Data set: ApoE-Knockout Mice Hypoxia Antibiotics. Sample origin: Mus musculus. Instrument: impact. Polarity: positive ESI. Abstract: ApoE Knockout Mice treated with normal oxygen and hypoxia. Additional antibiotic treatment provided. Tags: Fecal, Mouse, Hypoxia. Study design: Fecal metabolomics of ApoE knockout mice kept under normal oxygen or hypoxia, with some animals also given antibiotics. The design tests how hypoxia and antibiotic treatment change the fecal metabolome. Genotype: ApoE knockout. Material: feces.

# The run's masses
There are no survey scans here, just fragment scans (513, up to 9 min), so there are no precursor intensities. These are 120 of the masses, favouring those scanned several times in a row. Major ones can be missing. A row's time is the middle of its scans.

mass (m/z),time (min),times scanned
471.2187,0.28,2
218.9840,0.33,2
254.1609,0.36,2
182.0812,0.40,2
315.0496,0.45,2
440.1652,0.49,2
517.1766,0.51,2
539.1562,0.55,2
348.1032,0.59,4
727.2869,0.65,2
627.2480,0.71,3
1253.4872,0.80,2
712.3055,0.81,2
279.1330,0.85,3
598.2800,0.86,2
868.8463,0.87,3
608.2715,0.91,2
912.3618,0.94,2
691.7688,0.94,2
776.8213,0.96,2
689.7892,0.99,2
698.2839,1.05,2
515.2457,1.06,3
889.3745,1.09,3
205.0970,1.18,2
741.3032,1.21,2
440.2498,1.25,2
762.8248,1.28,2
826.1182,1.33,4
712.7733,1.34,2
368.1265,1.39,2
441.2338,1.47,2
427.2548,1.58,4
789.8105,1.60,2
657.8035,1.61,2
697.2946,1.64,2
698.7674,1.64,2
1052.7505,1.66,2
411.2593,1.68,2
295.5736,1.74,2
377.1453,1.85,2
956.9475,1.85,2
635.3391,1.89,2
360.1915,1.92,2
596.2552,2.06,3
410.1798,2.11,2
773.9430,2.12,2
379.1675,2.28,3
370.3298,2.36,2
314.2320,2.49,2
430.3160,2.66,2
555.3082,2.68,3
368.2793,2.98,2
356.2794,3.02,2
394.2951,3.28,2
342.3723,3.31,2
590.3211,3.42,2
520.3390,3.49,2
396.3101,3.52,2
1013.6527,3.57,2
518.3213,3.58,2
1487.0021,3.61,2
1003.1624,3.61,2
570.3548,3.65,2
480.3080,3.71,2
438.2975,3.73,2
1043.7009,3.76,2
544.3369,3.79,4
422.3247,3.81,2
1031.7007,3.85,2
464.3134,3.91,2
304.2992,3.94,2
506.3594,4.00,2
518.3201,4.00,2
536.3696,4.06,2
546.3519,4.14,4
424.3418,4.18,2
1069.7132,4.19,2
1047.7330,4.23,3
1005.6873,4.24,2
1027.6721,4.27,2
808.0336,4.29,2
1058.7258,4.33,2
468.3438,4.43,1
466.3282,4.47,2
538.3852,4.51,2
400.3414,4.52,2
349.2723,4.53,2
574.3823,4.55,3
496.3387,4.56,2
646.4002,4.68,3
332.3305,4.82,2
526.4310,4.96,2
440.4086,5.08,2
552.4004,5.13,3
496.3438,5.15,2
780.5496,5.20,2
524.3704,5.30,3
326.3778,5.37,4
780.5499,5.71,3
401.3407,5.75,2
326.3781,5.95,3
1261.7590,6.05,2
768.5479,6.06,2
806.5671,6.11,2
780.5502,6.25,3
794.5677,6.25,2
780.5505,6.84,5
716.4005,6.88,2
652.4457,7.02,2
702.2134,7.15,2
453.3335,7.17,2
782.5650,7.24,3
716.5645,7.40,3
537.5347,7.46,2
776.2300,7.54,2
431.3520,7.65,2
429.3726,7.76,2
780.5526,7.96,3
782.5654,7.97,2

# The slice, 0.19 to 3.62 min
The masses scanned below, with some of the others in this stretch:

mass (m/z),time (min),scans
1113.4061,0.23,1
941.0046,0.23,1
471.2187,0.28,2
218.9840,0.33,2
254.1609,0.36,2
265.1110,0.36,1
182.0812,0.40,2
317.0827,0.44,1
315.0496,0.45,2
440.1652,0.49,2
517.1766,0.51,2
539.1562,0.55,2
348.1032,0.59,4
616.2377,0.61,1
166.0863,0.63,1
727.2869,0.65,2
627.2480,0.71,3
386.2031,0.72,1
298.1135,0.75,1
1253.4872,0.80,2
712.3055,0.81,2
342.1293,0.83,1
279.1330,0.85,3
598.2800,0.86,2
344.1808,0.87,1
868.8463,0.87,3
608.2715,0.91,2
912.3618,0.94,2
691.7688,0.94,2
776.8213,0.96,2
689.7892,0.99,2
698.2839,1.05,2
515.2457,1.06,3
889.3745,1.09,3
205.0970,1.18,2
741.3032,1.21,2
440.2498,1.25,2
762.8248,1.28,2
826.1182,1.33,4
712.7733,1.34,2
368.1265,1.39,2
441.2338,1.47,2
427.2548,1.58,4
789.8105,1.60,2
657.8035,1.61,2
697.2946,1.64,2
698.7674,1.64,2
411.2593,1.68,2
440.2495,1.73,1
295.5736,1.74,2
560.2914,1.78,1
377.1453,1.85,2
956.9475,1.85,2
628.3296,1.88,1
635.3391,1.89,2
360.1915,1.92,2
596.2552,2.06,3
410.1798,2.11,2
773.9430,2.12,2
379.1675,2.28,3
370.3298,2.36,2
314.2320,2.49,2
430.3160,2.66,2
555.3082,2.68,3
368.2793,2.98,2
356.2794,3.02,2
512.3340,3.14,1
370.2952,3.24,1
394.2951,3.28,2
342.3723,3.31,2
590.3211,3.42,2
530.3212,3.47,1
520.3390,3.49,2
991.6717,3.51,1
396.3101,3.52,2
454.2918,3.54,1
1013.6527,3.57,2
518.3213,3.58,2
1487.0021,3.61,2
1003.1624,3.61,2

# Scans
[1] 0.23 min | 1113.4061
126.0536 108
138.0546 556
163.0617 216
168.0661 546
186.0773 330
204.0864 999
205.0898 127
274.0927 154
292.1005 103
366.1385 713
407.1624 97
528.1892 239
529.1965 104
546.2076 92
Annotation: By mass alone: 168.0661 C8H10NO3+.

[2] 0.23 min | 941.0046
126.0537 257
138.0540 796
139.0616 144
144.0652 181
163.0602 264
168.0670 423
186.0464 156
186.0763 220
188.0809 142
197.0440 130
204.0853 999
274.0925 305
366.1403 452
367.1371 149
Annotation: By mass alone: 144.0652 C6H10NO3+.

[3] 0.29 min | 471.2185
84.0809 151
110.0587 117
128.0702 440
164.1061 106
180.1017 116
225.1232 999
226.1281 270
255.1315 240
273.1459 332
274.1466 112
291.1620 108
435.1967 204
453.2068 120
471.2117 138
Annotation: The ion is C18H35N2O12+.
Annotated peaks:
  453.2068 C18H33N2O11+ (loss of H2O)
  435.1967 C18H31N2O10+ (loss of 2 H2O)
  225.1232 C11H17N2O3+
  180.1017 C10H14NO2+
  164.1061 C10H14NO+
  128.0702 C6H10NO2+
  84.0809 C5H10N+

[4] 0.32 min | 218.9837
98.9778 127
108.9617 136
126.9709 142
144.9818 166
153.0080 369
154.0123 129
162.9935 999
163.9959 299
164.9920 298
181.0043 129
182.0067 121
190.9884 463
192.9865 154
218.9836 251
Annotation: Likely inorganic or metal-containing ion. A better scan would help confirm this.

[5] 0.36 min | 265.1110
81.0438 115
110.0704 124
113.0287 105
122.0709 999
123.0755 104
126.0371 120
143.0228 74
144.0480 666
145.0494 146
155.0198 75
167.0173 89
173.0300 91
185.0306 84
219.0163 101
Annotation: The ion is C12H17N4OS+. Likely class: Diazines.
Annotated peaks:
  144.0480 C6H10NOS+
  126.0371 C6H8NS+
  122.0709 C6H8N3+
  110.0704 C5H8N3+
  81.0438 C4H5N2+

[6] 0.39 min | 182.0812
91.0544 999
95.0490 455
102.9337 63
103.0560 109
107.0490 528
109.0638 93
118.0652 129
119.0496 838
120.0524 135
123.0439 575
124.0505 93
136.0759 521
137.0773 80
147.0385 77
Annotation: Tentative: Tyrosine (C9H11NO3, [M+H]+), NC(Cc1ccc(O)cc1)C(=O)O, or a close isomer. Belongs to Organic acids and derivatives / Carboxylic acids and derivatives.
Annotated peaks:
  136.0759 C8H10NO+ (loss of CH2O2)
  123.0439 C7H7O2+ (loss of C2H5NO)
  119.0496 C8H7O+ (loss of CH5NO2)
  118.0652 C8H8N+ (loss of CH2O2 + H2O)
  109.0638 C7H9O+ (loss of C2H3NO2)
  107.0490 C7H7O+ (loss of C2H5NO2)
  95.0490 C6H7O+ (loss of C3H5NO2)
  91.0544 C7H7+ (loss of C2H5NO3)

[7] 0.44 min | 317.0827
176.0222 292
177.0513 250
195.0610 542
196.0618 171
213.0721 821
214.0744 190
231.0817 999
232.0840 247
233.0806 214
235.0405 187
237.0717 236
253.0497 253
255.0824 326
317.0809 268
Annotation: Neutral losses: C3H2O3 to 231.0817.

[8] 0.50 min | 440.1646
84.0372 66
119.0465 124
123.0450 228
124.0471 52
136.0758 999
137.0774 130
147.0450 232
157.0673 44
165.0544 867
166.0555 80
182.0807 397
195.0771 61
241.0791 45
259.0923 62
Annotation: C19H26N3O9+; most likely C19H25N3O9 as [M+H]+. No structure assigned. Likely class: Carboxylic acids and derivatives.
Annotated peaks:
  259.0923 C10H15N2O6+
  195.0771 C9H11N2O3+
  182.0807 C9H12NO3+
  165.0544 C9H9O3+
  136.0758 C8H10NO+

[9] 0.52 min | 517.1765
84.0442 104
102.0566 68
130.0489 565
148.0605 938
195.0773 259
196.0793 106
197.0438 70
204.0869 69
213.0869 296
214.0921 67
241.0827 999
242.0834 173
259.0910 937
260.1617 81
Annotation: The ion is C20H29N4O12+. Likely class: Carboxylic acids and derivatives.
Annotated peaks:
  259.0910 C10H15N2O6+
  241.0827 C10H13N2O5+
  213.0869 C9H13N2O4+
  204.0869 C8H14NO5+
  197.0438 C9H9O5+
  195.0773 C9H11N2O3+
  148.0605 C5H10NO4+
  130.0489 C5H8NO3+
  84.0442 C4H6NO+

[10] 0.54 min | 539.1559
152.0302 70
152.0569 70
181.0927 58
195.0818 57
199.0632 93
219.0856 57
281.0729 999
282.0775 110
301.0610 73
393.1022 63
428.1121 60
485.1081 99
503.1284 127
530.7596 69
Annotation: Tentative composition C20H28N4NaO12+. This ion alone may not settle the call.
Annotated peaks:
  181.0927 C4H13N4O4+

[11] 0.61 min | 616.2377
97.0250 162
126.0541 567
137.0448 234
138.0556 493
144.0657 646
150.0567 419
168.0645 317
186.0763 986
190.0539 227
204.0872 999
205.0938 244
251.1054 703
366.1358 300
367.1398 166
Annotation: Tentative composition C31H38NO12+.
Annotated peaks:
  367.1398 C18H23O8+
  251.1054 C17H15O2+
  204.0872 C8H14NO5+
  186.0763 C8H12NO4+
  168.0645 C8H10NO3+
  144.0657 C6H10NO3+
  138.0556 C7H8NO2+
  137.0448 C4H9O5+
  126.0541 C6H8NO2+

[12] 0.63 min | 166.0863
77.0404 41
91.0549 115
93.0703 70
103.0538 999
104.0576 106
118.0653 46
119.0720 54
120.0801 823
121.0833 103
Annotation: Phenylalanine, C9H11NO2, [M+H]+, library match (level 2). SMILES NC(Cc1ccccc1)C(=O)O. Class: Organic acids and derivatives > Carboxylic acids and derivatives.
Annotated peaks:
  120.0801 C8H10N+ phenylalanine immonium
  103.0538 C8H7+ (loss of CH5NO2)
  93.0703 C7H9+ (loss of C2H3NO2)
  91.0549 C7H7+ benzyl/tropylium

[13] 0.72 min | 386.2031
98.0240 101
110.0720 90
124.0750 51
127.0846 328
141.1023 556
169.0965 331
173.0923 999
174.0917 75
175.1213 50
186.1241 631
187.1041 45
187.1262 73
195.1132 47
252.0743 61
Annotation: C16H28N5O6+; most likely C16H27N5O6 as [M+H]+. No structure assigned.
Chance of each structure for C16H27N5O6 [M+H]+:
  CC(C)C(NC(=O)C(N)CC(N)=O)C(=O)N1CCCC1C(=O)NCC(=O)O (in silico) (0.18)
  none of these (0.82)
Annotated peaks:
  195.1132 C10H15N2O2+
  186.1241 C8H16N3O2+
  174.0917 C11H12NO+
  173.0923 C7H13N2O3+
  169.0965 C8H13N2O2+
  141.1023 C7H13N2O+
  124.0750 C7H10NO+
  110.0720 C5H8N3+
  98.0240 C4H4NO2+

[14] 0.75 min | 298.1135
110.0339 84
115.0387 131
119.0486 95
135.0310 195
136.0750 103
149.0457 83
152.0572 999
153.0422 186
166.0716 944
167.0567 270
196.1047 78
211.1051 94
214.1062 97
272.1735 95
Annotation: The ion is C11H16N5O5+. Likely class: Purine nucleosides.
Annotated peaks:
  167.0567 C6H7N4O2+
  166.0716 C6H8N5O+
  153.0422 C7H7NO3+•
  152.0572 C5H6N5O+
  149.0457 C6H5N4O+
  136.0750 C8H10NO+
  119.0486 C8H7O+
  115.0387 C5H7O3+
  110.0339 C4H4N3O+

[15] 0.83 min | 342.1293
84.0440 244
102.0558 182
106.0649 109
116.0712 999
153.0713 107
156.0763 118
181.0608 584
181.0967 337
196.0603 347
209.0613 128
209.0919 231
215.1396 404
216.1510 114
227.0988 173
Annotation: Tentative composition C14H20N3O7+.
Annotated peaks:
  209.0919 C10H13N2O3+
  196.0603 C9H10NO4+
  181.0967 C9H13N2O2+
  181.0608 C8H9N2O3+
  156.0763 C6H10N3O2+
  116.0712 C5H10NO2+
  106.0649 C7H8N+
  102.0558 C4H8NO2+
  84.0440 C4H6NO+

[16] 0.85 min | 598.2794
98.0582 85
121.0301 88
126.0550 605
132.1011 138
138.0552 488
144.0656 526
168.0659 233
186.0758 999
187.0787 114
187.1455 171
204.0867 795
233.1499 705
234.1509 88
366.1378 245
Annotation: C24H44N3O14+; most likely C24H43N3O14 as [M+H]+. No structure assigned. Likely class: Organooxygen compounds.
Chance of each structure for C24H43N3O14 [M+H]+:
  CCC(C)C(NC(=O)C(N)C(C)OC1OC(CO)C(O)C(OC2OC(CO)C(O)C(O)C2O)C1NC(C)=O)C(=O)O (in silico) (0.08)
  CC(=O)NC1C(OC(C)C(N)C(=O)NC(CC(C)C)C(=O)O)OC(CO)C(O)C1OC1OC(CO)C(O)C(O)C1O (in silico) (0.04)
  none of these (0.88)
Annotated peaks:
  366.1378 C14H24NO10+
  233.1499 C10H21N2O4+
  204.0867 C8H14NO5+
  186.0758 C8H12NO4+
  168.0659 C8H10NO3+
  144.0656 C6H10NO3+
  138.0552 C7H8NO2+
  132.1011 C6H14NO2+
  126.0550 C6H8NO2+

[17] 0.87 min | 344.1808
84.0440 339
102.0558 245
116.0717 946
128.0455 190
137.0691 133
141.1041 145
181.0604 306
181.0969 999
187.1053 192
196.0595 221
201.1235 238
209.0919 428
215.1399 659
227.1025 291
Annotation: Tentative composition C15H26N3O6+. Likely class: Carboxylic acids and derivatives.
Chance of each structure for C15H25N3O6 [M+H]+:
  Glu-Val-Pro, CC(C)C(NC(=O)C(N)CCC(=O)O)C(=O)N1CCCC1C(=O)O (0.20)
  Glu-Pro-Val, CC(C)C(NC(=O)C1CCCN1C(=O)C(N)CCC(=O)O)C(=O)O (0.05)
  Asp-Ile-Pro, CCC(C)C(NC(=O)C(N)CC(=O)O)C(=O)N1CCCC1C(=O)O (0.05)
  none of these (0.70)
Annotated peaks:
  227.1025 C10H15N2O4+
  215.1399 C10H19N2O3+
  209.0919 C10H13N2O3+
  201.1235 C9H17N2O3+
  196.0595 C9H10NO4+
  181.0969 C9H13N2O2+
  181.0604 C8H9N2O3+
  128.0455 C4H6N3O2+
  102.0558 C4H8NO2+
  84.0440 C4H6NO+

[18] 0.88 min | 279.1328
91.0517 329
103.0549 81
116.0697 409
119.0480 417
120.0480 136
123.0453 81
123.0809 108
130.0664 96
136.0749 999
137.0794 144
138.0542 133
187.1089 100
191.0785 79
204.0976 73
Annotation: Tentative composition C14H19N2O4+. Likely class: Carboxylic acids and derivatives.
Annotated peaks:
  138.0542 C7H8NO2+
  136.0749 C8H10NO+
  123.0809 C8H11O+
  116.0697 C5H10NO2+
  103.0549 C8H7+

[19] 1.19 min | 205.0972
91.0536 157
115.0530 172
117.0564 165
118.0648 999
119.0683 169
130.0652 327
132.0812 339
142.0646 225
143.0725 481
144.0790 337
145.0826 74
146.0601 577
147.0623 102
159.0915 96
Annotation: [M+H]+, C11H12N2O2, NC(Cc1c[nH]c2ccccc12)C(=O)O, Tryptophan [level 2]. (Indoles and derivatives).
Annotated peaks:
  159.0915 C10H11N2+ tryptophan immonium
  146.0601 C9H8NO+ (loss of C2H5NO)
  143.0725 C10H9N+•
  142.0646 C10H8N+ (loss of CH5NO2)
  132.0812 C9H10N+ (loss of C2H3NO2)
  130.0652 C9H8N+ indolylmethyl (quinolinium)
  118.0648 C8H8N+ (loss of C3H5NO2)
  117.0564 C8H7N+•
  91.0536 C7H7+

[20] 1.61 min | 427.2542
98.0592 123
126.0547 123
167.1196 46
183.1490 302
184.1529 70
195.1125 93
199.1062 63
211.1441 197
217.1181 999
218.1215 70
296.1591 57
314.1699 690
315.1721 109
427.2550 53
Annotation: C20H35N4O6+; most likely C20H34N4O6 as [M+H]+. No structure assigned. Likely class: Polypeptides.
Chance of each structure for C20H34N4O6 [M+H]+:
  CC(C)CC(N)C(=O)N1CCCC1C(=O)N1CCCC1C(=O)NC(C(=O)O)C(C)O (in silico) (0.12)
  CCC(C)C(N)C(=O)N1CCCC1C(=O)N1CCCC1C(=O)NC(C(=O)O)C(C)O (in silico) (0.08)
  none of these (0.80)
Annotated peaks:
  427.2550 C20H35N4O6+ precursor
  314.1699 C14H24N3O5+
  296.1591 C14H22N3O4+
  217.1181 C9H17N2O4+
  211.1441 C11H19N2O2+
  195.1125 C10H15N2O2+
  183.1490 C10H19N2O+
  126.0547 C6H8NO2+
  98.0592 C5H8NO+

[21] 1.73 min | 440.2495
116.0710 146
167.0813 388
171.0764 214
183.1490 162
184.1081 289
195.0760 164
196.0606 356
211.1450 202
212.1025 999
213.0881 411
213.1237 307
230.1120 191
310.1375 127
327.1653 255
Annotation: C20H34N5O6+; most likely C20H33N5O6 as [M+H]+. No structure assigned.
Chance of each structure for C20H33N5O6 [M+H]+:
  CCC(C)C(N)C(=O)N1CCCC1C(=O)NC(CC(N)=O)C(=O)N1CCCC1C(=O)O (in silico) (0.07)
  CC(C)CC(N)C(=O)N1CCCC1C(=O)NC(CC(N)=O)C(=O)N1CCCC1C(=O)O (in silico) (0.05)
  none of these (0.88)
Annotated peaks:
  327.1653 C14H23N4O5+
  213.1237 C10H17N2O3+
  212.1025 C9H14N3O3+
  211.1450 C11H19N2O2+
  195.0760 C9H11N2O3+
  184.1081 C8H14N3O2+
  183.1490 C10H19N2O+
  171.0764 C7H11N2O3+
  167.0813 C8H11N2O2+
  116.0710 C5H10NO2+

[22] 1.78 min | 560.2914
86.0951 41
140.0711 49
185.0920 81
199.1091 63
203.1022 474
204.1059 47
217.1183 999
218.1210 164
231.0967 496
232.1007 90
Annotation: C24H42N5O10+; most likely C24H41N5O10 as [M+H]+. No structure assigned. Likely class: Polypeptides.
Chance of each structure for C24H41N5O10 [M+H]+:
  CCC(C)C(NC(=O)C(CCC(=O)O)NC(=O)C(N)C(C)O)C(=O)N1CCCC1C(=O)NC(C(=O)O)C(C)O (in silico) (0.12)
  CC(C)CC(NC(=O)C(CCC(=O)O)NC(=O)C(N)C(C)O)C(=O)N1CCCC1C(=O)NC(C(=O)O)C(C)O (in silico) (0.07)
  none of these (0.81)
Annotated peaks:
  231.0967 C9H15N2O5+
  217.1183 C9H17N2O4+
  203.1022 C8H15N2O4+
  185.0920 C8H13N2O3+
  140.0711 C7H10NO2+

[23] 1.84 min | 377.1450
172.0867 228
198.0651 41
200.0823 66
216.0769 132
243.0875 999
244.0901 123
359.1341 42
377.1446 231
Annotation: Level 3: C17H20N4O6 | [M+H]+ | Riboflavin or isomer | Cc1cc2nc3c(=O)[nH]c(=O)nc-3n(CC(O)C(O)C(O)CO)c2cc1C. Belongs to Organoheterocyclic compounds > Pteridines and derivatives.
Annotated peaks:
  377.1446 C17H21N4O6+ precursor
  243.0875 C12H11N4O2+
  216.0769 C11H10N3O2+
  200.0823 C11H10N3O+
  198.0651 C11H8N3O+
  172.0867 C10H10N3+

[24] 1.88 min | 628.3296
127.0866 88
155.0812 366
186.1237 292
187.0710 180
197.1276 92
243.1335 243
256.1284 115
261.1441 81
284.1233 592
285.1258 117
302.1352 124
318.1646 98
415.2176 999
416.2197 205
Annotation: C27H46N7O10+; most likely C27H45N7O10 as [M+H]+. No structure assigned.
Chance of each structure for C27H45N7O10 [M+H]+:
  CCC(C)C(NC(=O)C(CCC(=O)O)NC(=O)CNC(=O)C1CCCN1C(=O)C(NC(=O)C(N)CC(N)=O)C(C)C)C(=O)O (in silico) (0.08)
  CC(C)CC(NC(=O)C(CCC(=O)O)NC(=O)CNC(=O)C1CCCN1C(=O)C(NC(=O)C(N)CC(N)=O)C(C)C)C(=O)O (in silico) (0.03)
  none of these (0.89)
Annotated peaks:
  415.2176 C18H31N4O7+
  284.1233 C12H18N3O5+
  261.1441 C11H21N2O5+
  256.1284 C11H18N3O4+
  243.1335 C11H19N2O4+
  197.1276 C10H17N2O2+
  187.0710 C7H11N2O4+
  186.1237 C8H16N3O2+
  155.0812 C7H11N2O2+
  127.0866 C6H11N2O+

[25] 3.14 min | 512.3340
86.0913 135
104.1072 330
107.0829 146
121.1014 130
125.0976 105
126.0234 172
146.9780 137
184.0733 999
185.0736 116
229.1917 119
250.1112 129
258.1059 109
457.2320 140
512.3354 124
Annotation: The ion is C24H51NO8P+. Likely class: Glycerophospholipids.
Annotated peaks:
  512.3354 C24H51NO8P+ precursor
  184.0733 C5H15NO4P+
  121.1014 C9H13+
  104.1072 C5H14NO+

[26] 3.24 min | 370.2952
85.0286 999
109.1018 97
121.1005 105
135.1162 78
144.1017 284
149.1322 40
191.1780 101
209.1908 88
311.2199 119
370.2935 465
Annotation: Level 3: CAR 14:1 | C21H39NO4 | [M+H]+.
Annotated peaks:
  370.2935 C21H40NO4+ precursor
  311.2199 C18H31O4+ (loss of C3H9N)
  209.1908 C14H25O+
  149.1322 C11H17+
  144.1017 C7H14NO2+
  135.1162 C10H15+
  121.1005 C9H13+
  109.1018 C8H13+
  85.0286 C4H5O2+

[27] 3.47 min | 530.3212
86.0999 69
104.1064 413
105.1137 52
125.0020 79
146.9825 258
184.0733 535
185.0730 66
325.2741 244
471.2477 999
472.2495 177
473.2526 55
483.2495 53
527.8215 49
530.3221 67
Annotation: C25H50NNaO7P+; most likely C25H50NO7P as [M+Na]+. No structure assigned. Likely class: Glycerophospholipids.
Annotated peaks:
  530.3221 C25H50NNaO7P+ precursor
  471.2477 C22H41NaO7P+ (loss of C3H9N)
  325.2741 C20H37O3+
  146.9825 C2H5NaO4P+
  104.1064 C5H14NO+

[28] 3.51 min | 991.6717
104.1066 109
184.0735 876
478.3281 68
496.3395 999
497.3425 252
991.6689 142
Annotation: The ion is C48H101N2O14P2+. Likely class: Glycerophospholipids.
Annotated peaks:
  991.6689 C48H101N2O14P2+ precursor
  478.3281 C24H49NO6P+
  184.0735 C5H15NO4P+
  104.1066 C5H14NO+

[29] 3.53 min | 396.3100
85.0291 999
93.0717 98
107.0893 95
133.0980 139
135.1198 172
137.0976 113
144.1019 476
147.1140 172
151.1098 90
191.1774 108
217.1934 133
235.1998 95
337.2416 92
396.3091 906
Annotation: The ion is C23H42NO4+. Likely class: Fatty Acyls.
Annotated peaks:
  396.3091 C23H42NO4+ precursor
  144.1019 C7H14NO2+
  85.0291 C4H5O2+

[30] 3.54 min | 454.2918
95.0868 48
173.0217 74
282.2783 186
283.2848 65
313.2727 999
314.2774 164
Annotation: lysophosphatidylethanolamine; LPE 16:0; C21H44NO7P; [M+H]+.
Annotated peaks:
  313.2727 C19H37O3+
  282.2783 C18H36NO+
  173.0217 C3H10O6P+

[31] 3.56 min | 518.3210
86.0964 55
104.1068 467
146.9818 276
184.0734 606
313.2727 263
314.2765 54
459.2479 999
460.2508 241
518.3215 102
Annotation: Level 3: C24H50NO7P | [M+Na]+ | LPC 16:0 or isomer. Compound class: lysophosphatidylcholine.
Annotated peaks:
  518.3215 C24H50NNaO7P+ precursor
  459.2479 C21H41NaO7P+ (loss of C3H9N)
  313.2727 C19H37O3+
  146.9818 C2H5NaO4P+
  104.1068 C5H14NO+
  86.0964 C5H12N+

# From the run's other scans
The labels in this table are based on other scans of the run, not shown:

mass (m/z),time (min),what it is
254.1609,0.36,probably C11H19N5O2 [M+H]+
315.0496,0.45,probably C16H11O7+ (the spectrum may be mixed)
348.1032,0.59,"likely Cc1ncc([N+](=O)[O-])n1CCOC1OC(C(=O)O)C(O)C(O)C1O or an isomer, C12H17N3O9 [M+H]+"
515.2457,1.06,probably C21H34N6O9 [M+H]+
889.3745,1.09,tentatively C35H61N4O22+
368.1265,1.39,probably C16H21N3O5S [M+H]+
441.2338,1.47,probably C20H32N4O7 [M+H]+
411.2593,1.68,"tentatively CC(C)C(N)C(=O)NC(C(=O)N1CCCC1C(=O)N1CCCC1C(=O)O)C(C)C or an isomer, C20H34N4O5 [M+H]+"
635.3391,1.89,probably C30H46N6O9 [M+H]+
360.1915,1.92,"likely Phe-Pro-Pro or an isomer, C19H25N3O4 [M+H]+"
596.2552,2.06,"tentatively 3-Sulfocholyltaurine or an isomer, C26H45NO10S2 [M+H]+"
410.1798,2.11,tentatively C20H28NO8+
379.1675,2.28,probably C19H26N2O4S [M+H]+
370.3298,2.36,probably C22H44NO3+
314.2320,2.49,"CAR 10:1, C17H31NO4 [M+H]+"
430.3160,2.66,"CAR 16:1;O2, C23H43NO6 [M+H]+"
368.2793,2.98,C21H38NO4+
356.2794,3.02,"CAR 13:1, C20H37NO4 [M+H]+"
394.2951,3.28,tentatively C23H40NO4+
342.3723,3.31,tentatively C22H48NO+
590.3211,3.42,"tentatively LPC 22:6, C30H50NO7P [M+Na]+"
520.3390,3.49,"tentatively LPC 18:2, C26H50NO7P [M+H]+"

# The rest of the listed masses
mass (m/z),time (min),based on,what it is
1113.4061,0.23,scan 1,no label
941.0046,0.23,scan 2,no label
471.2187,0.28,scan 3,C18H35N2O12+
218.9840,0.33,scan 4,probably an inorganic or metal-containing ion
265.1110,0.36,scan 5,C12H17N4OS+
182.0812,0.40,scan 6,"tentatively Tyrosine or an isomer, C9H11NO3 [M+H]+"
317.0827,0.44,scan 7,no label
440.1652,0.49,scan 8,probably C19H25N3O9 [M+H]+
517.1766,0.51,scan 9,C20H29N4O12+
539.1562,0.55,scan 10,tentatively C20H28N4NaO12+
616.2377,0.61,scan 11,tentatively C31H38NO12+
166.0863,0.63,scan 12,"putatively Phenylalanine, C9H11NO2 [M+H]+"
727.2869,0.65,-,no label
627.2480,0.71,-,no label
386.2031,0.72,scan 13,probably C16H27N5O6 [M+H]+
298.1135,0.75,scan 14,C11H16N5O5+
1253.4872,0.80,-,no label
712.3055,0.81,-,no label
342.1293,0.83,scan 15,tentatively C14H20N3O7+
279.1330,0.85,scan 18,tentatively C14H19N2O4+
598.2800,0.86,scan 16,probably C24H43N3O14 [M+H]+
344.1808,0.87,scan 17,tentatively C15H26N3O6+
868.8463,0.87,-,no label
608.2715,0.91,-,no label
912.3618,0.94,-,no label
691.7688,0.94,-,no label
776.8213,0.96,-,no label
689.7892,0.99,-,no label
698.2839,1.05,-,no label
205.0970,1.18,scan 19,"putatively Tryptophan, C11H12N2O2 [M+H]+"
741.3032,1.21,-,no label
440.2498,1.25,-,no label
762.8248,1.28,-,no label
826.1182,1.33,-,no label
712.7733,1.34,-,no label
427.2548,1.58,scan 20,probably C20H34N4O6 [M+H]+
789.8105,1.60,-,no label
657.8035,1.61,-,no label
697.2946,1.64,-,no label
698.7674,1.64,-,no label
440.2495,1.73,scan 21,probably C20H33N5O6 [M+H]+
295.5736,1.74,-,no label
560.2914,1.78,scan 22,probably C24H41N5O10 [M+H]+
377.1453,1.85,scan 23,"tentatively Riboflavin or an isomer, C17H20N4O6 [M+H]+"
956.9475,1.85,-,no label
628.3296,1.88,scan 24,probably C27H45N7O10 [M+H]+
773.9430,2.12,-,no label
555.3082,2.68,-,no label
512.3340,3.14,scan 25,C24H51NO8P+
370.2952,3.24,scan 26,"CAR 14:1, C21H39NO4 [M+H]+"
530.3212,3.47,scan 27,probably C25H50NO7P [M+Na]+
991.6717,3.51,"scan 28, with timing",probably [2M+H]+ of the molecule that gives 518.3213 (tentatively LPC 16:0 or an isomer)
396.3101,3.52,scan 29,C23H42NO4+
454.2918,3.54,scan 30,"LPE 16:0, C21H44NO7P [M+H]+"
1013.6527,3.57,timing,probably [2M+Na]+ of the molecule that gives 518.3213 (tentatively LPC 16:0 or an isomer)
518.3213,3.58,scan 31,"tentatively LPC 16:0 or an isomer, C24H50NO7P [M+Na]+"
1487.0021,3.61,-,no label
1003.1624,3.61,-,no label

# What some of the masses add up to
- At 3.58 min, 3 masses probably come from one molecule, tentatively LPC 16:0 or an isomer (C24H50NO7P): 518.3213 [M+Na]+, 991.6717 [2M+H]+ and 1013.6527 [2M+Na]+.